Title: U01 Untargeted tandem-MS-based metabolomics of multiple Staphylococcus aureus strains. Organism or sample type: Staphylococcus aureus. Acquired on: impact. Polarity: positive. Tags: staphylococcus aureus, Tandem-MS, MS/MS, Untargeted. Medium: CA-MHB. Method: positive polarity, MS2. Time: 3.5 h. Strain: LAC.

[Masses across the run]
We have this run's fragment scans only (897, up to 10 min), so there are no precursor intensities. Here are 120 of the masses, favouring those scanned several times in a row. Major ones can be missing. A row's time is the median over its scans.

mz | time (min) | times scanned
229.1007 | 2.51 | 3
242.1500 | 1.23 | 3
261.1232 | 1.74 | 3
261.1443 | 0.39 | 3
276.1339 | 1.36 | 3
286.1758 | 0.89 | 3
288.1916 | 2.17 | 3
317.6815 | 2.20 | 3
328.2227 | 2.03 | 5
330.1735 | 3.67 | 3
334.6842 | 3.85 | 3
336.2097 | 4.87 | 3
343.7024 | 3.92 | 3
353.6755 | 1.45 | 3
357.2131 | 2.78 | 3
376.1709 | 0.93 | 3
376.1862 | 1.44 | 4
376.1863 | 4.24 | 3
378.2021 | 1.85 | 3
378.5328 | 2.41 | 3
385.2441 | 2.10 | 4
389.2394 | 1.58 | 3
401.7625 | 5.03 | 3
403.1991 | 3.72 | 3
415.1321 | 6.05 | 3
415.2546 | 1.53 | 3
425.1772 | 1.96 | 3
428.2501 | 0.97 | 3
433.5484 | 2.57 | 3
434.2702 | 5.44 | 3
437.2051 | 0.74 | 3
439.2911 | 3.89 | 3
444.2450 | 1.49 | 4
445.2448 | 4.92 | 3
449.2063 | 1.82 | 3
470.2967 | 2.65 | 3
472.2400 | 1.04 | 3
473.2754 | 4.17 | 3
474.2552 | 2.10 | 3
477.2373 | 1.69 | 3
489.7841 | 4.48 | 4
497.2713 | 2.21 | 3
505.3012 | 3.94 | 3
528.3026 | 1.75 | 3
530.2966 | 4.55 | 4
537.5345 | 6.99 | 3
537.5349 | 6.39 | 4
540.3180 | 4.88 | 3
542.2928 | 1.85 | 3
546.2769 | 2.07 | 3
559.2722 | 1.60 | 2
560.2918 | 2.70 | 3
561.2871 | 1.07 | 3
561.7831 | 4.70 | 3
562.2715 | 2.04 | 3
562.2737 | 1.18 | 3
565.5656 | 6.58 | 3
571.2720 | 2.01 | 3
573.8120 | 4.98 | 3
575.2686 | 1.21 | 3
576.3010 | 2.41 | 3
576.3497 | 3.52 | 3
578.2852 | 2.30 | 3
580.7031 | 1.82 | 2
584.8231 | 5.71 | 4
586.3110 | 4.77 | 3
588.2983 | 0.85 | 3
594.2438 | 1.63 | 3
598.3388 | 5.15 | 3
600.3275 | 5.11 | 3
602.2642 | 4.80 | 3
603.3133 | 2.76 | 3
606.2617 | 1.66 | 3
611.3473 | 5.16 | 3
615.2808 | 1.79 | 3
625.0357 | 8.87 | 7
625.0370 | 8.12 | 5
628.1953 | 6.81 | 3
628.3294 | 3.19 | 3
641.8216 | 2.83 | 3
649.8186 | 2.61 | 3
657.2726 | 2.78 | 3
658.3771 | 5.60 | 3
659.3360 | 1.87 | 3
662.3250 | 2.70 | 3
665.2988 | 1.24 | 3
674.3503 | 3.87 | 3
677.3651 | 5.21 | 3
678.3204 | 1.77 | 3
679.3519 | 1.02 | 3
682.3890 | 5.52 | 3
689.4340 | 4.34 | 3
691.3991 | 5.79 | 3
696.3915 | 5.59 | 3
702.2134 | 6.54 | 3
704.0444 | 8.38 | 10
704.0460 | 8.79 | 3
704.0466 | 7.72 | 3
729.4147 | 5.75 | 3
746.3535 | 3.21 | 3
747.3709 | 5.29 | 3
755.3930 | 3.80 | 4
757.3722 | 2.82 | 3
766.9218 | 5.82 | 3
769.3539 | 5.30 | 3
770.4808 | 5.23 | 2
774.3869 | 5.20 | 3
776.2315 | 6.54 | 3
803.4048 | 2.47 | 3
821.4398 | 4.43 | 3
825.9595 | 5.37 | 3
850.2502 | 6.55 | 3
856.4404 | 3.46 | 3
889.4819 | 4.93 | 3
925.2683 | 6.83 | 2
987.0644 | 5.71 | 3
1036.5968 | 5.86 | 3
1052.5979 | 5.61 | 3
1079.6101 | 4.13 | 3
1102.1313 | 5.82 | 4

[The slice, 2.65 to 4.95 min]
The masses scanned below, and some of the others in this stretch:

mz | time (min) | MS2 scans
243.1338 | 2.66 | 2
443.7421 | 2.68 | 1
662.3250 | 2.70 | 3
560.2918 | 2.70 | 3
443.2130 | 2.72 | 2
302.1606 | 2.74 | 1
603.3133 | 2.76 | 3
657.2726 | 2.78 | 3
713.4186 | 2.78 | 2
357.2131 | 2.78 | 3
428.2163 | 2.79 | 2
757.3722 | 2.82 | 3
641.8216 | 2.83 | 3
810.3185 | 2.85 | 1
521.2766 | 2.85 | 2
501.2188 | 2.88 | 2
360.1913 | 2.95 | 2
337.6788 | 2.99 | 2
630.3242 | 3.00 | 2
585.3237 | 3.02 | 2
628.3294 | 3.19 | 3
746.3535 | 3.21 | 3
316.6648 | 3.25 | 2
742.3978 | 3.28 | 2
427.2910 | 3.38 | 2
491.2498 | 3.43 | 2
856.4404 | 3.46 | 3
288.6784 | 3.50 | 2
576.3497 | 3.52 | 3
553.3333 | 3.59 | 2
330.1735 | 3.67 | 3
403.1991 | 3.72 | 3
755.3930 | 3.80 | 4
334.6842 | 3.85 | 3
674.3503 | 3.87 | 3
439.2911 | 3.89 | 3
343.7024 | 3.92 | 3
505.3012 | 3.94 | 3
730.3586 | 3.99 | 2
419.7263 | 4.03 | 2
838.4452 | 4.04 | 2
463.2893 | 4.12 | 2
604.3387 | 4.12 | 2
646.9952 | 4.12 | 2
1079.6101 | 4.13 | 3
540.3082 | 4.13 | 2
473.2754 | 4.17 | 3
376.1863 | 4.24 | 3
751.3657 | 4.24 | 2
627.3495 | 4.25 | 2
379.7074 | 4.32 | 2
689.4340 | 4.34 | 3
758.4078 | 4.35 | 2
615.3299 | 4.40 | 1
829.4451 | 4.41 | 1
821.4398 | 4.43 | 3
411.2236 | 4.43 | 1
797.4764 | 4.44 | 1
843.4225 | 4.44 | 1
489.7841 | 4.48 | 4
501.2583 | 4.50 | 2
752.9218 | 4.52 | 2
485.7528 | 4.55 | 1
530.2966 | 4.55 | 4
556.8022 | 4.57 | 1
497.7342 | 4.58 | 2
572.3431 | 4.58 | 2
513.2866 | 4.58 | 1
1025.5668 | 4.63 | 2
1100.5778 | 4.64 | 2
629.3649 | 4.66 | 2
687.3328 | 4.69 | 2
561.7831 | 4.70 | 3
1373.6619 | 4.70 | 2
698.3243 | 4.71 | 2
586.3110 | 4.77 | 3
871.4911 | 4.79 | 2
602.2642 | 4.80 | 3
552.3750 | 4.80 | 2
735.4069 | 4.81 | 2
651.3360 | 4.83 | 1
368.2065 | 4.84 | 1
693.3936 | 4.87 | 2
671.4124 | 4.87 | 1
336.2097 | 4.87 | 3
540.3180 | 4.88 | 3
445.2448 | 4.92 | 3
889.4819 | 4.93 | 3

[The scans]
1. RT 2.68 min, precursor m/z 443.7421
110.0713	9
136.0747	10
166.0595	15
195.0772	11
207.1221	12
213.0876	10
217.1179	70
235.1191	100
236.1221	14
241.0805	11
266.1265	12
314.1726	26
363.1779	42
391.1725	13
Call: Not annotated.

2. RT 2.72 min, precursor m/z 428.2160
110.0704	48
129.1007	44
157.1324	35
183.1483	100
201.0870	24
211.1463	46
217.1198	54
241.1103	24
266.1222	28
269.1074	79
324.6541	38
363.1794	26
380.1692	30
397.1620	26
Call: No annotation.

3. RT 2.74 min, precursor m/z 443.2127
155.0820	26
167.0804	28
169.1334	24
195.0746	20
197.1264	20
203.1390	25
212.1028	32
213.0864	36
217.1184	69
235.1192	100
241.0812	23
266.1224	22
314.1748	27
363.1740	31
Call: Ion C19H31N4O8+, likely [M+H-H2O]+ of C19H32N4O9; structure open. A better scan would help confirm this.
Peaks: 167.0804 = C8H11N2O2+; 169.1334 = C9H17N2O+; 195.0746 = C9H11N2O3+; 197.1264 = C10H17N2O2+; 203.1390 = C9H19N2O3+; 213.0864 = C9H13N2O4+; 217.1184 = C9H17N2O4+; 241.0812 = C10H13N2O5+; 266.1224 = C10H20NO7+; 363.1740 = C15H27N2O8+

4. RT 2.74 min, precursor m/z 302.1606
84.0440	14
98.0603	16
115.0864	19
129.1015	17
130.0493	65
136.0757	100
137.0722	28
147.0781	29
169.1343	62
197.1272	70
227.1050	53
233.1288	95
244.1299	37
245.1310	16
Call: Fragments with one fitting formula: 136.0757 C8H10NO+, 130.0493 C5H8NO3+, 115.0864 C5H11N2O+, 98.0603 C5H8NO+, 84.0440 C4H6NO+. Often a marker: 136.0757 (tyrosine immonium); isomers are possible. Candidate ion formulas, none certain: C15H20N5O2+, score 0.10.

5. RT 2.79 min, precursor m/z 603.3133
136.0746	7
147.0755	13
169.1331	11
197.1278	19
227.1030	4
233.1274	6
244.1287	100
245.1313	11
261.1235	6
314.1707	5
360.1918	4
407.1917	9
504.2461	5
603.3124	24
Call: Likely CC(C)C(N)C(=O)N1CCCC1C(=O)NC(Cc1ccc(O)cc1)C(=O)N1CCCC1C(=O)NC(CCC(N)=O)C(=O)O or a close isomer (C29H42N6O8, [M+H]+).
Peaks: 136.0746 = C8H10NO+; 147.0755 = C5H11N2O3+; 169.1331 = C9H17N2O+; 197.1278 = C10H17N2O2+; 233.1274 = C13H17N2O2+; 244.1287 = C10H18N3O4+; 603.3124 = precursor

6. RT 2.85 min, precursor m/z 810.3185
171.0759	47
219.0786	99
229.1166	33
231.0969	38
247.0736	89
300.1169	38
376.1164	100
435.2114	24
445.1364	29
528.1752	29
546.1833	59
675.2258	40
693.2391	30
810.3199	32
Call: Best ion formula, uncertain: C31H52N7O16S+.
Peaks: 171.0759 = C7H11N2O3+; 810.3199 = precursor
Structure candidates for C31H51N7O16S [M+H]+, most likely first: CSCCC(NC(=O)C(N)CC(=O)O)C(=O)NC(CCC(=O)O)C(=O)NC(CO)C(=O)NC(C(=O)NC(CCC(=O)O)C(=O)NC(C(=O)O)C(C)C)C(C)O (in silico) (0.12); none of these (0.88)

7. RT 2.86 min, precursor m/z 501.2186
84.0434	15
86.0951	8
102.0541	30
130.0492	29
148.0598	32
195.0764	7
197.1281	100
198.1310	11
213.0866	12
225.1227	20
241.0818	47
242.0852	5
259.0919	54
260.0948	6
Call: Ion C21H33N4O10+, likely [M+H]+ of C21H32N4O10; structure open.
Peaks: 84.0434 = C4H6NO+; 86.0951 = C5H12N+; 102.0541 = C4H8NO2+; 130.0492 = C5H8NO3+; 148.0598 = C5H10NO4+; 195.0764 = C9H11N2O3+; 197.1281 = C10H17N2O2+; 213.0866 = C9H13N2O4+; 225.1227 = C11H17N2O3+; 241.0818 = C10H13N2O5+; 259.0919 = C10H15N2O6+
Structure candidates for C21H32N4O10 [M+H]+, most likely first: CC(C)CC(NC(=O)C1CCC(=O)N1)C(=O)NC(CCC(=O)O)C(=O)NC(CCC(=O)O)C(=O)O (in silico) (0.08); CCC(C)C(NC(=O)C1CCC(=O)N1)C(=O)NC(CCC(=O)O)C(=O)NC(CCC(=O)O)C(=O)O (in silico) (0.07); none of these (0.85)

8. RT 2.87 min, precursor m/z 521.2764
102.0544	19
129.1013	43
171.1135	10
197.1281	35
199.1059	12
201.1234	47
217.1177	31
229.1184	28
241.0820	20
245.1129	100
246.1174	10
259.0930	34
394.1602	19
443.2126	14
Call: Fragments with one fitting formula: 102.0544 C4H8NO2+.

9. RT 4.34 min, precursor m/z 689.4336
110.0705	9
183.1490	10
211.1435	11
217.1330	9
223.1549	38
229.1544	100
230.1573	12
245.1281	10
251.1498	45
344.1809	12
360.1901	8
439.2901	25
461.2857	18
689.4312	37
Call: Ion C34H57N8O7+, likely [M+H]+ of C34H56N8O7; structure open.
Peaks: 110.0705 = C5H8N3+; 183.1490 = C10H19N2O+; 211.1435 = C11H19N2O2+; 217.1330 = C13H17N2O+; 223.1549 = C11H19N4O+; 229.1544 = C11H21N2O3+; 251.1498 = C12H19N4O2+; 689.4312 = precursor
Structure candidates for C34H56N8O7 [M+H]+, most likely first: CC(C)CC(NC(=O)C1CCCN1C(=O)C(CC(C)C)NC(=O)C1CCCN1C(=O)C(CC(C)C)NC(=O)C(N)Cc1cnc[nH]1)C(=O)O (0.28); none of these (0.72)

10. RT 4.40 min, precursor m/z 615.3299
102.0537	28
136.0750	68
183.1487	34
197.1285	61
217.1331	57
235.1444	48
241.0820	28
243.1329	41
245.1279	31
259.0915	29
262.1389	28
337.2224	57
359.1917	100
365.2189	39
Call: Fragments with one fitting formula: 102.0537 C4H8NO2+.

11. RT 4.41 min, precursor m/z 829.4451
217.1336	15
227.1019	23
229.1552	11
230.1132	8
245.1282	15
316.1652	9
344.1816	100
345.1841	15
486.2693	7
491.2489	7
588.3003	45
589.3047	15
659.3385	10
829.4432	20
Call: Ion C40H61N8O11+, likely [M+H]+ of C40H60N8O11; structure open.
Peaks: 217.1336 = C13H17N2O+; 829.4432 = precursor

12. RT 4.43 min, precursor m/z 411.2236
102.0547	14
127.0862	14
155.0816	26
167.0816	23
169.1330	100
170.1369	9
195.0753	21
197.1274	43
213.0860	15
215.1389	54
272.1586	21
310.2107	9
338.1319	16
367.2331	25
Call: Losses from the precursor: CO2 to 367.2331. Fragments with one fitting formula: 102.0547 C4H8NO2+. Candidate ion formulas, none certain: C19H31N4O6+, score 0.08.

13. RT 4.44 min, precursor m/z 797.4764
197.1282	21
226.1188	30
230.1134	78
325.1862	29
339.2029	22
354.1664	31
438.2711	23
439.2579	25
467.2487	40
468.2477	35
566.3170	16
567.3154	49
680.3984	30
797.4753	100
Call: Best ion formula, uncertain: C37H65N8O11+.
Peaks: 197.1282 = C10H17N2O2+; 566.3170 = C27H44N5O8+; 797.4753 = precursor

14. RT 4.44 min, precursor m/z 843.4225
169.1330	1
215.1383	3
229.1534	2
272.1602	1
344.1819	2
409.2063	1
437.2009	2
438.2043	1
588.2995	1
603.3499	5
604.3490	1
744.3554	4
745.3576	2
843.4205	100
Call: Ion C38H60N8NaO12+, likely [M+Na]+ of C38H60N8O12; structure open. Another ion of the same compound would help confirm this.
Peaks: 169.1330 = C9H17N2O+; 843.4205 = precursor

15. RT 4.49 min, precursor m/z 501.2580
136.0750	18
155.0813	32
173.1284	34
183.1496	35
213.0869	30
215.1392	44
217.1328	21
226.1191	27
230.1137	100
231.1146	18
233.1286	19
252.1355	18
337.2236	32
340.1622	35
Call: Unknown.

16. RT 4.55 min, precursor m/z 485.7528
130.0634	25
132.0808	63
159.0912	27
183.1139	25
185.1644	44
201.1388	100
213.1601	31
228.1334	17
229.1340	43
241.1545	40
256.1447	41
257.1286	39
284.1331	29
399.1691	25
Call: Fragments with one fitting formula: 132.0808 C9H10N+.

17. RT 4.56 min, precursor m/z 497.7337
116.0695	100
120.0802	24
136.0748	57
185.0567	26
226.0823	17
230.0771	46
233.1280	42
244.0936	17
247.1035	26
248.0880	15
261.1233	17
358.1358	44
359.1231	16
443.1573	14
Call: Fragments with one fitting formula: 120.0802 C8H10N+, 116.0695 C5H10NO2+. Often a marker: 120.0802 (phenylalanine immonium); isomers are possible.

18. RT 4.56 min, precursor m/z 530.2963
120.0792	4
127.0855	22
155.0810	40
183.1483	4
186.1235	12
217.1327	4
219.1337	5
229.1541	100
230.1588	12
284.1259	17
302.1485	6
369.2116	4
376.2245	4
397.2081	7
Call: [M+H]+ of C27H39N5O6; a weak lead is CCC(C)C(NC(=O)C1CCCN1C(=O)C(Cc1ccccc1)NC(=O)C1CCCN1C(=O)CN)C(=O)O or something close to it.
Peaks: 120.0792 = C8H10N+; 127.0855 = C6H11N2O+; 155.0810 = C7H11N2O2+; 186.1235 = C8H16N3O2+; 217.1327 = C13H17N2O+; 219.1337 = C9H19N2O4+; 229.1541 = C11H21N2O3+; 284.1259 = C17H18NO3+; 302.1485 = C16H20N3O3+; 376.2245 = C25H30NO2+
Structure candidates for C27H39N5O6 [M+H]+, most likely first: CCC(C)C(NC(=O)C1CCCN1C(=O)C(Cc1ccccc1)NC(=O)C1CCCN1C(=O)CN)C(=O)O (0.29); CC(C)CC(NC(=O)C1CCCN1C(=O)C(Cc1ccccc1)NC(=O)C1CCCN1C(=O)CN)C(=O)O (0.17); none of these (0.54)

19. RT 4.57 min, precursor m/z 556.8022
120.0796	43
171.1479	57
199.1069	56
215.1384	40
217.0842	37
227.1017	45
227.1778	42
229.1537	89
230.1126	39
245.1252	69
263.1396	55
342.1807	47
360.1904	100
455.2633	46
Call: Unknown.

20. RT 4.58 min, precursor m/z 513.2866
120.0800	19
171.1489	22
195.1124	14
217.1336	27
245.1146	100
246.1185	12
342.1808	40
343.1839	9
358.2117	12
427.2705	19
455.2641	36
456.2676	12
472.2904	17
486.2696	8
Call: Fragments with one fitting formula: 120.0800 C8H10N+. Often a marker: 120.0800 (phenylalanine immonium); isomers are possible.

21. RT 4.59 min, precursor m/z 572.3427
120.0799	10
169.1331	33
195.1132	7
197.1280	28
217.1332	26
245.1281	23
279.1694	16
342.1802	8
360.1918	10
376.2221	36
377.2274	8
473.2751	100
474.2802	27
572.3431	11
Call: [M+H]+ of C30H45N5O6; a weak lead is CC(C)CC(NC(=O)C(Cc1ccccc1)NC(=O)C1CCCN1C(=O)C1CCCN1C(=O)C(N)C(C)C)C(=O)O or something close to it.
Peaks: 120.0799 = C8H10N+; 169.1331 = C9H17N2O+; 195.1132 = C10H15N2O2+; 197.1280 = C10H17N2O2+; 217.1332 = C13H17N2O+; 245.1281 = C14H17N2O2+; 279.1694 = C15H23N2O3+; 342.1802 = C19H24N3O3+; 360.1918 = C19H26N3O4+; 473.2751 = C25H37N4O5+; 572.3431 = precursor

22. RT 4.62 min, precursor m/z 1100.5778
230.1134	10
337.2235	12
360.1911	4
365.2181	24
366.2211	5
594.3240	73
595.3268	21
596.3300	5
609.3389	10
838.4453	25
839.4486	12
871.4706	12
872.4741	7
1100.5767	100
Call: The ion is C55H78N11O13+. Likely class: Carboxylic acids and derivatives.

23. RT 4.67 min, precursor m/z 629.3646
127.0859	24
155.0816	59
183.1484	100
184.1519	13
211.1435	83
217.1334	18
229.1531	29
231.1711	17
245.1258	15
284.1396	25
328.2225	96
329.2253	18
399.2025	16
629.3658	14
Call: [M+H]+ of C32H48N6O7; a weak lead is CCC(C)C(NC(=O)C1CCCN1C(=O)C(Cc1ccccc1)NC(=O)C1CCCN1C(=O)CN)C(=O)NC(C(=O)O)C(C)C or something close to it.
Peaks: 127.0859 = C6H11N2O+; 155.0816 = C7H11N2O2+; 183.1484 = C10H19N2O+; 211.1435 = C11H19N2O2+; 217.1334 = C13H17N2O+; 229.1531 = C11H21N2O3+; 245.1258 = C14H17N2O2+; 399.2025 = C21H27N4O4+; 629.3658 = precursor
Structure candidates for C32H48N6O7 [M+H]+, most likely first: CCC(C)C(NC(=O)C1CCCN1C(=O)C(Cc1ccccc1)NC(=O)C1CCCN1C(=O)CN)C(=O)NC(C(=O)O)C(C)C (0.42); CC(C)CC(NC(=O)C1CCCN1C(=O)C(Cc1ccccc1)NC(=O)C1CCCN1C(=O)CN)C(=O)NC(C(=O)O)C(C)C (in silico) (0.07); none of these (0.51)

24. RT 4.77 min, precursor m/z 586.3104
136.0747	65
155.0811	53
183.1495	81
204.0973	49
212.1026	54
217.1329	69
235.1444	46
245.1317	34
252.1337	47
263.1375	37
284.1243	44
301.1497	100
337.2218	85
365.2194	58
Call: Best ion formula, uncertain: C26H44N5O10+. The call may need more than this one scan.
Peaks: 136.0747 = C8H10NO+; 155.0811 = C7H11N2O2+; 183.1495 = C10H19N2O+; 204.0973 = C7H14N3O4+; 212.1026 = C9H14N3O3+; 217.1329 = C13H17N2O+; 235.1444 = C13H19N2O2+; 245.1317 = C19H17+; 252.1337 = C12H18N3O3+; 263.1375 = C14H19N2O3+; 365.2194 = C23H29N2O2+

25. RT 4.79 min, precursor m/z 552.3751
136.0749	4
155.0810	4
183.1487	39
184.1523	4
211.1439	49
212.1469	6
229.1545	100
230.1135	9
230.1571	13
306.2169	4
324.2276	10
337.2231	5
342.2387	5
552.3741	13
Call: Ion C28H50N5O6+, likely [M+H]+ of C28H49N5O6; structure open.
Peaks: 183.1487 = C10H19N2O+; 211.1439 = C11H19N2O2+; 229.1545 = C11H21N2O3+; 324.2276 = C17H30N3O3+; 337.2231 = C17H29N4O3+; 552.3741 = precursor
Structure candidates for C28H49N5O6 [M+H]+, most likely first: CC(C)CC(N)C(=O)N1CCCC1C(=O)NC(CC(C)C)C(=O)N1CCCC1C(=O)NC(CC(C)C)C(=O)O (0.11); CCC(C)C(N)C(=O)N1CCCC1C(=O)NC(C(=O)N1CCCC1C(=O)NC(C(=O)O)C(C)CC)C(C)CC (in silico) (0.04); none of these (0.85)

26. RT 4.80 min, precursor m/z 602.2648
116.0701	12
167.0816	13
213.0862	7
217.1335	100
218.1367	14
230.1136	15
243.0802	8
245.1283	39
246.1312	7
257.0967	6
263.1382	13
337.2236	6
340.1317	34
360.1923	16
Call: Ion C29H40N5O7S+, likely [M+H]+ of C29H39N5O7S; structure open.
Peaks: 116.0701 = C5H10NO2+; 167.0816 = C8H11N2O2+; 213.0862 = C9H13N2O4+; 217.1335 = C13H17N2O+; 257.0967 = C16H17OS+; 263.1382 = C14H19N2O3+
Structure candidates for C29H39N5O7S [M+H]+, most likely first: CSCCC(NC(=O)C1CCC(=O)N1)C(=O)N1CCCC1C(=O)NC(Cc1ccccc1)C(=O)N1CCCC1C(=O)O (in silico) (0.22); none of these (0.78)

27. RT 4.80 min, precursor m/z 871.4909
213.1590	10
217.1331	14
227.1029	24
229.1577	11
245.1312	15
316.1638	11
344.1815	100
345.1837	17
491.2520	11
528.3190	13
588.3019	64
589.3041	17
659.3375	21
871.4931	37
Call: Ion C43H67N8O11+, likely [M+H]+ of C43H66N8O11; structure open.
Peaks: 213.1590 = C11H21N2O2+; 217.1331 = C13H17N2O+; 229.1577 = C16H21O+; 316.1638 = C17H22N3O3+; 871.4931 = precursor

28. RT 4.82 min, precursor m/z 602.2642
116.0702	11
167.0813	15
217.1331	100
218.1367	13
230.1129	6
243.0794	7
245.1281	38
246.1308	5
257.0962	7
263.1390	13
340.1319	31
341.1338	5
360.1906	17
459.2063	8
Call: Ion C29H40N5O7S+, likely [M+H]+ of C29H39N5O7S; structure open.
Peaks: 116.0702 = C5H10NO2+; 167.0813 = C8H11N2O2+; 217.1331 = C13H17N2O+; 230.1129 = C9H16N3O4+
Structure candidates for C29H39N5O7S [M+H]+, most likely first: CSCCC(NC(=O)C1CCC(=O)N1)C(=O)N1CCCC1C(=O)NC(Cc1ccccc1)C(=O)N1CCCC1C(=O)O (in silico) (0.22); none of these (0.78)

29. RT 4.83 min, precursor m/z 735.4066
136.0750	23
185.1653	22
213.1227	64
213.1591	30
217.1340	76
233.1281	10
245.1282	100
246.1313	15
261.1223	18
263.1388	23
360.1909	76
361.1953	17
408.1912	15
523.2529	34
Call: [M+H]+ of C39H54N6O8; a weak lead is CC(C)CC(N)C(=O)NC(C(=O)NC(Cc1ccc(O)cc1)C(=O)N1CCCC1C(=O)NC(Cc1ccccc1)C(=O)N1CCCC1C(=O)O)C(C)C or something close to it. Likely class: Polypeptides.
Peaks: 136.0750 = C8H10NO+; 213.1227 = C10H17N2O3+; 213.1591 = C11H21N2O2+; 217.1340 = C13H17N2O+; 233.1281 = C13H17N2O2+; 245.1282 = C14H17N2O2+; 261.1223 = C14H17N2O3+; 263.1388 = C14H19N2O3+; 523.2529 = C28H35N4O6+
Structure candidates for C39H54N6O8 [M+H]+, most likely first: CC(C)CC(N)C(=O)NC(C(=O)NC(Cc1ccc(O)cc1)C(=O)N1CCCC1C(=O)NC(Cc1ccccc1)C(=O)N1CCCC1C(=O)O)C(C)C (0.38); CCC(C)C(NC(=O)C(N)C(C)C)C(=O)NC(Cc1ccc(O)cc1)C(=O)N1CCCC1C(=O)NC(Cc1ccccc1)C(=O)N1CCCC1C(=O)O (in silico) (0.03); none of these (0.59)

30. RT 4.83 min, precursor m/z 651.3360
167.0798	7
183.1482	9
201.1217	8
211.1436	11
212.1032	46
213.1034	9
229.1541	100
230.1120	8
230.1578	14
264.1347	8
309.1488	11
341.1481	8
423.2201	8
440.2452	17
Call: Ion C30H47N6O10+, likely [M+H]+ of C30H46N6O10; structure open. A better scan would help confirm this.
Peaks: 167.0798 = C8H11N2O2+; 183.1482 = C10H19N2O+; 201.1217 = C9H17N2O3+; 211.1436 = C11H19N2O2+; 229.1541 = C11H21N2O3+; 230.1120 = C9H16N3O4+

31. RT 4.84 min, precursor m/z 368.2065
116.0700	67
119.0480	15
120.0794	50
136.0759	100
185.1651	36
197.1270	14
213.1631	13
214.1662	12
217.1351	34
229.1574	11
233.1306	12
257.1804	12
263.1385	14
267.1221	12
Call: Fragments with one fitting formula: 136.0759 C8H10NO+, 116.0700 C5H10NO2+. Often a marker: 136.0759 (tyrosine immonium); isomers are possible.

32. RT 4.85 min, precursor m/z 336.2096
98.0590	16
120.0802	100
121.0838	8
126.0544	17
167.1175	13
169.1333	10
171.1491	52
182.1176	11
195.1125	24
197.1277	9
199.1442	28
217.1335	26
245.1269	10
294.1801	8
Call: Fragments with one fitting formula: 171.1491 C9H19N2O+, 120.0802 C8H10N+. Often a marker: 120.0802 (phenylalanine immonium); isomers are possible.

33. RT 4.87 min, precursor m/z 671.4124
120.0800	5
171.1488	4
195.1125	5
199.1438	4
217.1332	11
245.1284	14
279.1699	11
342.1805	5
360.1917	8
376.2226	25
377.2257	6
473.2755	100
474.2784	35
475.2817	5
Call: [M+H]+ of C35H54N6O7; a weak lead is CC(C)CC(NC(=O)C(Cc1ccccc1)NC(=O)C1CCCN1C(=O)C1CCCN1C(=O)C(NC(=O)C(N)C(C)C)C(C)C)C(=O)O or something close to it. Likely class: Polypeptides.
Peaks: 120.0800 = C8H10N+; 195.1125 = C10H15N2O2+; 199.1438 = C10H19N2O2+; 217.1332 = C13H17N2O+; 245.1284 = C14H17N2O2+; 279.1699 = C15H23N2O3+; 473.2755 = C25H37N4O5+

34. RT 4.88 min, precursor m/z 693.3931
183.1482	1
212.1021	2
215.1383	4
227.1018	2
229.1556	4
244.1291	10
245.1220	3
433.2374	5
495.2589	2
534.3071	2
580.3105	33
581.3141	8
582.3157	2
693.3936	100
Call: Appears at about the same time as scan 33, and the two masses fit one molecule, C35H54N6O7, as [M+H]+ there and [M+Na]+ here. [M+Na]+ of C35H54N6O7; a weak lead is CC(C)CC(NC(=O)C(Cc1ccccc1)NC(=O)C1CCCN1C(=O)C1CCCN1C(=O)C(NC(=O)C(N)C(C)C)C(C)C)C(=O)O or something close to it. Likely class: Polypeptides. Another ion of the same compound would help confirm this.
Peaks: 183.1482 = C10H19N2O+; 693.3936 = precursor

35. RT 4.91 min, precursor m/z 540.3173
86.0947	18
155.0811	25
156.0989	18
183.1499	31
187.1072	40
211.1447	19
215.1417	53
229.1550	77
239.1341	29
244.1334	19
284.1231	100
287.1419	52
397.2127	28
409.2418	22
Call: Fragments with one fitting formula: 86.0947 C5H12N+. Often a marker: 86.0947 (leucine or isoleucine immonium); isomers are possible.

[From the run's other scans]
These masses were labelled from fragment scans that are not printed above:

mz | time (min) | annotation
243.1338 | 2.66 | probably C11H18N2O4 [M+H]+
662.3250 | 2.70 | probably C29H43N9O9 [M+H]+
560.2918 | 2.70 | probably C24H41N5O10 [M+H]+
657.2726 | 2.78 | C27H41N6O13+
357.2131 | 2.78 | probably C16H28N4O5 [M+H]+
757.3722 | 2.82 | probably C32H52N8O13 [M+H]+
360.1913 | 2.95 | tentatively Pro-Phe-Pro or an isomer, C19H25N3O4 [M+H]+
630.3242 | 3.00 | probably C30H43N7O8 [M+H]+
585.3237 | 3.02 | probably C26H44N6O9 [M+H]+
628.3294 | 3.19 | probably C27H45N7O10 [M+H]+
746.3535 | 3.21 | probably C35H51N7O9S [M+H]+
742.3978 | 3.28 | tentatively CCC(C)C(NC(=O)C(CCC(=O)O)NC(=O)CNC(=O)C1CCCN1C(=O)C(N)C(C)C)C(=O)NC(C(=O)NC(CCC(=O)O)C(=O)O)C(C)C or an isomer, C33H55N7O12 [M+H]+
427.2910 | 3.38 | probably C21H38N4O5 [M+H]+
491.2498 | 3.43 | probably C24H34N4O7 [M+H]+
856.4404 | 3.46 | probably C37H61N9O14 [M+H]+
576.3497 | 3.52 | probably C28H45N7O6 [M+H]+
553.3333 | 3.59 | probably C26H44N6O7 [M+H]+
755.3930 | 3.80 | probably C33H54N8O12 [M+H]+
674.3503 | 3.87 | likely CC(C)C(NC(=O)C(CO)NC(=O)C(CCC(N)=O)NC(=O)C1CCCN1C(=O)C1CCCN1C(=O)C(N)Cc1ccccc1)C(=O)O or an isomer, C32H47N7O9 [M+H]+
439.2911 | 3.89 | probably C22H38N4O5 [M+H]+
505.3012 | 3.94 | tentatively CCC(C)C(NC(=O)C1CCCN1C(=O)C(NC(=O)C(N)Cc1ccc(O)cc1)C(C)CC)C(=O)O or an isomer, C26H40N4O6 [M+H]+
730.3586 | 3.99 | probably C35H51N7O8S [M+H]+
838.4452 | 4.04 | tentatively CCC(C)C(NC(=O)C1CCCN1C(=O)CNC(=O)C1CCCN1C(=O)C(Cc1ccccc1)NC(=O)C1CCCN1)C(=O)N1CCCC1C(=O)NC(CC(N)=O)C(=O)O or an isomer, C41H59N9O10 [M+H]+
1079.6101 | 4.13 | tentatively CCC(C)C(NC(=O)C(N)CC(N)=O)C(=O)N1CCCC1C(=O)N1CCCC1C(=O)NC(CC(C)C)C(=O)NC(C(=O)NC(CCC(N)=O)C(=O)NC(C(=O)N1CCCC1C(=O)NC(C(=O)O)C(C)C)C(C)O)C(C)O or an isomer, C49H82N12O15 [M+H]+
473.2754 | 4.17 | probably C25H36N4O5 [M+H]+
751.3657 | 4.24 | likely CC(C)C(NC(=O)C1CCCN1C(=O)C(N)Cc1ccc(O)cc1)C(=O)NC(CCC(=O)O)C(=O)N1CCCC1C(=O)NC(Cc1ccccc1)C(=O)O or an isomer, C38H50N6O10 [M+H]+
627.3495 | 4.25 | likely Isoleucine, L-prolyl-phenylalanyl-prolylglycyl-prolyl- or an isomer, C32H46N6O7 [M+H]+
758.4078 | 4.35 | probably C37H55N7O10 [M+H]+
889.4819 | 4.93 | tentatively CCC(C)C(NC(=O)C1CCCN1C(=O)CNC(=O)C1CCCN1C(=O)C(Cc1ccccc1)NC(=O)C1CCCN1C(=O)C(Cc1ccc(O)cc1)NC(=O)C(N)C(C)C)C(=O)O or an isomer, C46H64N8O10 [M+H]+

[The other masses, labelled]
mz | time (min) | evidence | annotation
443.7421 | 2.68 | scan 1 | unlabelled
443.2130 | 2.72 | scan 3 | probably C19H32N4O9 [M+H-H2O]+
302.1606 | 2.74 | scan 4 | unlabelled
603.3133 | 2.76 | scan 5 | likely CC(C)C(N)C(=O)N1CCCC1C(=O)NC(Cc1ccc(O)cc1)C(=O)N1CCCC1C(=O)NC(CCC(N)=O)C(=O)O or an isomer, C29H42N6O8 [M+H]+
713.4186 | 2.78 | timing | probably [2M+H]+ of the molecule that gives 357.2131 (C16H28N4O5)
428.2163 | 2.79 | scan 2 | unlabelled
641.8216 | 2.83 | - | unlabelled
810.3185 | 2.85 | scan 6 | tentatively C31H52N7O16S+
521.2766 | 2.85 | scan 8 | unlabelled
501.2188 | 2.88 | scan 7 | probably C21H32N4O10 [M+H]+
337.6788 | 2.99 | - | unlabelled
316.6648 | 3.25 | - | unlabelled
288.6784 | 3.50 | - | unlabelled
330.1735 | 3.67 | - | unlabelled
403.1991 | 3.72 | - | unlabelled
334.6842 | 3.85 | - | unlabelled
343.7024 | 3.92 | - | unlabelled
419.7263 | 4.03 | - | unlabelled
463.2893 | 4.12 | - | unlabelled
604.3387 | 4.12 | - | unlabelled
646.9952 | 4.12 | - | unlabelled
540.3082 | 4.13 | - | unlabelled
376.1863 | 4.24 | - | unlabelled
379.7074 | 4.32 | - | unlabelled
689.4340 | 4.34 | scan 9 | probably C34H56N8O7 [M+H]+
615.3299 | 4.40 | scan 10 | unlabelled
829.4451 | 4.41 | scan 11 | probably C40H60N8O11 [M+H]+
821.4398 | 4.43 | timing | probably [M+H]+ of the molecule that gives 843.4225 (C38H60N8O12)
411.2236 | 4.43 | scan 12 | unlabelled
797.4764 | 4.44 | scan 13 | tentatively C37H65N8O11+
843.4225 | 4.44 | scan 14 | probably C38H60N8O12 [M+Na]+
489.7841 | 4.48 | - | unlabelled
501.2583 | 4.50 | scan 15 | unlabelled
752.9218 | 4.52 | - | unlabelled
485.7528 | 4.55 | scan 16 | unlabelled
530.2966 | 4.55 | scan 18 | tentatively CCC(C)C(NC(=O)C1CCCN1C(=O)C(Cc1ccccc1)NC(=O)C1CCCN1C(=O)CN)C(=O)O or an isomer, C27H39N5O6 [M+H]+
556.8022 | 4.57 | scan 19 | unlabelled
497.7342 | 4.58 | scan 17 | unlabelled
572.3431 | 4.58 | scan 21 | tentatively CC(C)CC(NC(=O)C(Cc1ccccc1)NC(=O)C1CCCN1C(=O)C1CCCN1C(=O)C(N)C(C)C)C(=O)O or an isomer, C30H45N5O6 [M+H]+
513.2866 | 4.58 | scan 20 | unlabelled
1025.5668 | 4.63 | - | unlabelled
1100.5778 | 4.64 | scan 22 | C55H78N11O13+
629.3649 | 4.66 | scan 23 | tentatively CCC(C)C(NC(=O)C1CCCN1C(=O)C(Cc1ccccc1)NC(=O)C1CCCN1C(=O)CN)C(=O)NC(C(=O)O)C(C)C or an isomer, C32H48N6O7 [M+H]+
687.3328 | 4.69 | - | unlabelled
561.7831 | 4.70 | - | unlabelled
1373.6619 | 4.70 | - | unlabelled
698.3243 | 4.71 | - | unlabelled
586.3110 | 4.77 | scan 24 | tentatively C26H44N5O10+
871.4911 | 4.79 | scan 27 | probably C43H66N8O11 [M+H]+
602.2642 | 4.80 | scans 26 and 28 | probably C29H39N5O7S [M+H]+
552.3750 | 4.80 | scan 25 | probably C28H49N5O6 [M+H]+
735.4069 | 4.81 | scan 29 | tentatively CC(C)CC(N)C(=O)NC(C(=O)NC(Cc1ccc(O)cc1)C(=O)N1CCCC1C(=O)NC(Cc1ccccc1)C(=O)N1CCCC1C(=O)O)C(C)C or an isomer, C39H54N6O8 [M+H]+
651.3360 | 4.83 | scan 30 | probably C30H46N6O10 [M+H]+
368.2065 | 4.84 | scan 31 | unlabelled
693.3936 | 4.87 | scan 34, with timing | probably [M+Na]+ of the molecule that gives 671.4124 (C35H54N6O7)
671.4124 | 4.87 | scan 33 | tentatively CC(C)CC(NC(=O)C(Cc1ccccc1)NC(=O)C1CCCN1C(=O)C1CCCN1C(=O)C(NC(=O)C(N)C(C)C)C(C)C)C(=O)O or an isomer, C35H54N6O7 [M+H]+
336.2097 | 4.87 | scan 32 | unlabelled
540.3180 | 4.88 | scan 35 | unlabelled
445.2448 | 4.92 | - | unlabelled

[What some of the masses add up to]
- At 2.78 min, 2 masses probably come from one molecule, C16H28N4O5: 357.2131 [M+H]+ and 713.4186 [2M+H]+.
- At 4.44 min, 2 masses probably come from one molecule, C38H60N8O12: 843.4225 [M+Na]+ and 821.4398 [M+H]+.
- At 4.87 min, 2 masses probably come from one molecule, tentatively CC(C)CC(NC(=O)C(Cc1ccccc1)NC(=O)C1CCCN1C(=O)C1CCCN1C(=O)C(NC(=O)C(N)C(C)C)C(C)C)C(=O)O or an isomer (C35H54N6O7): 671.4124 [M+H]+ and 693.3936 [M+Na]+.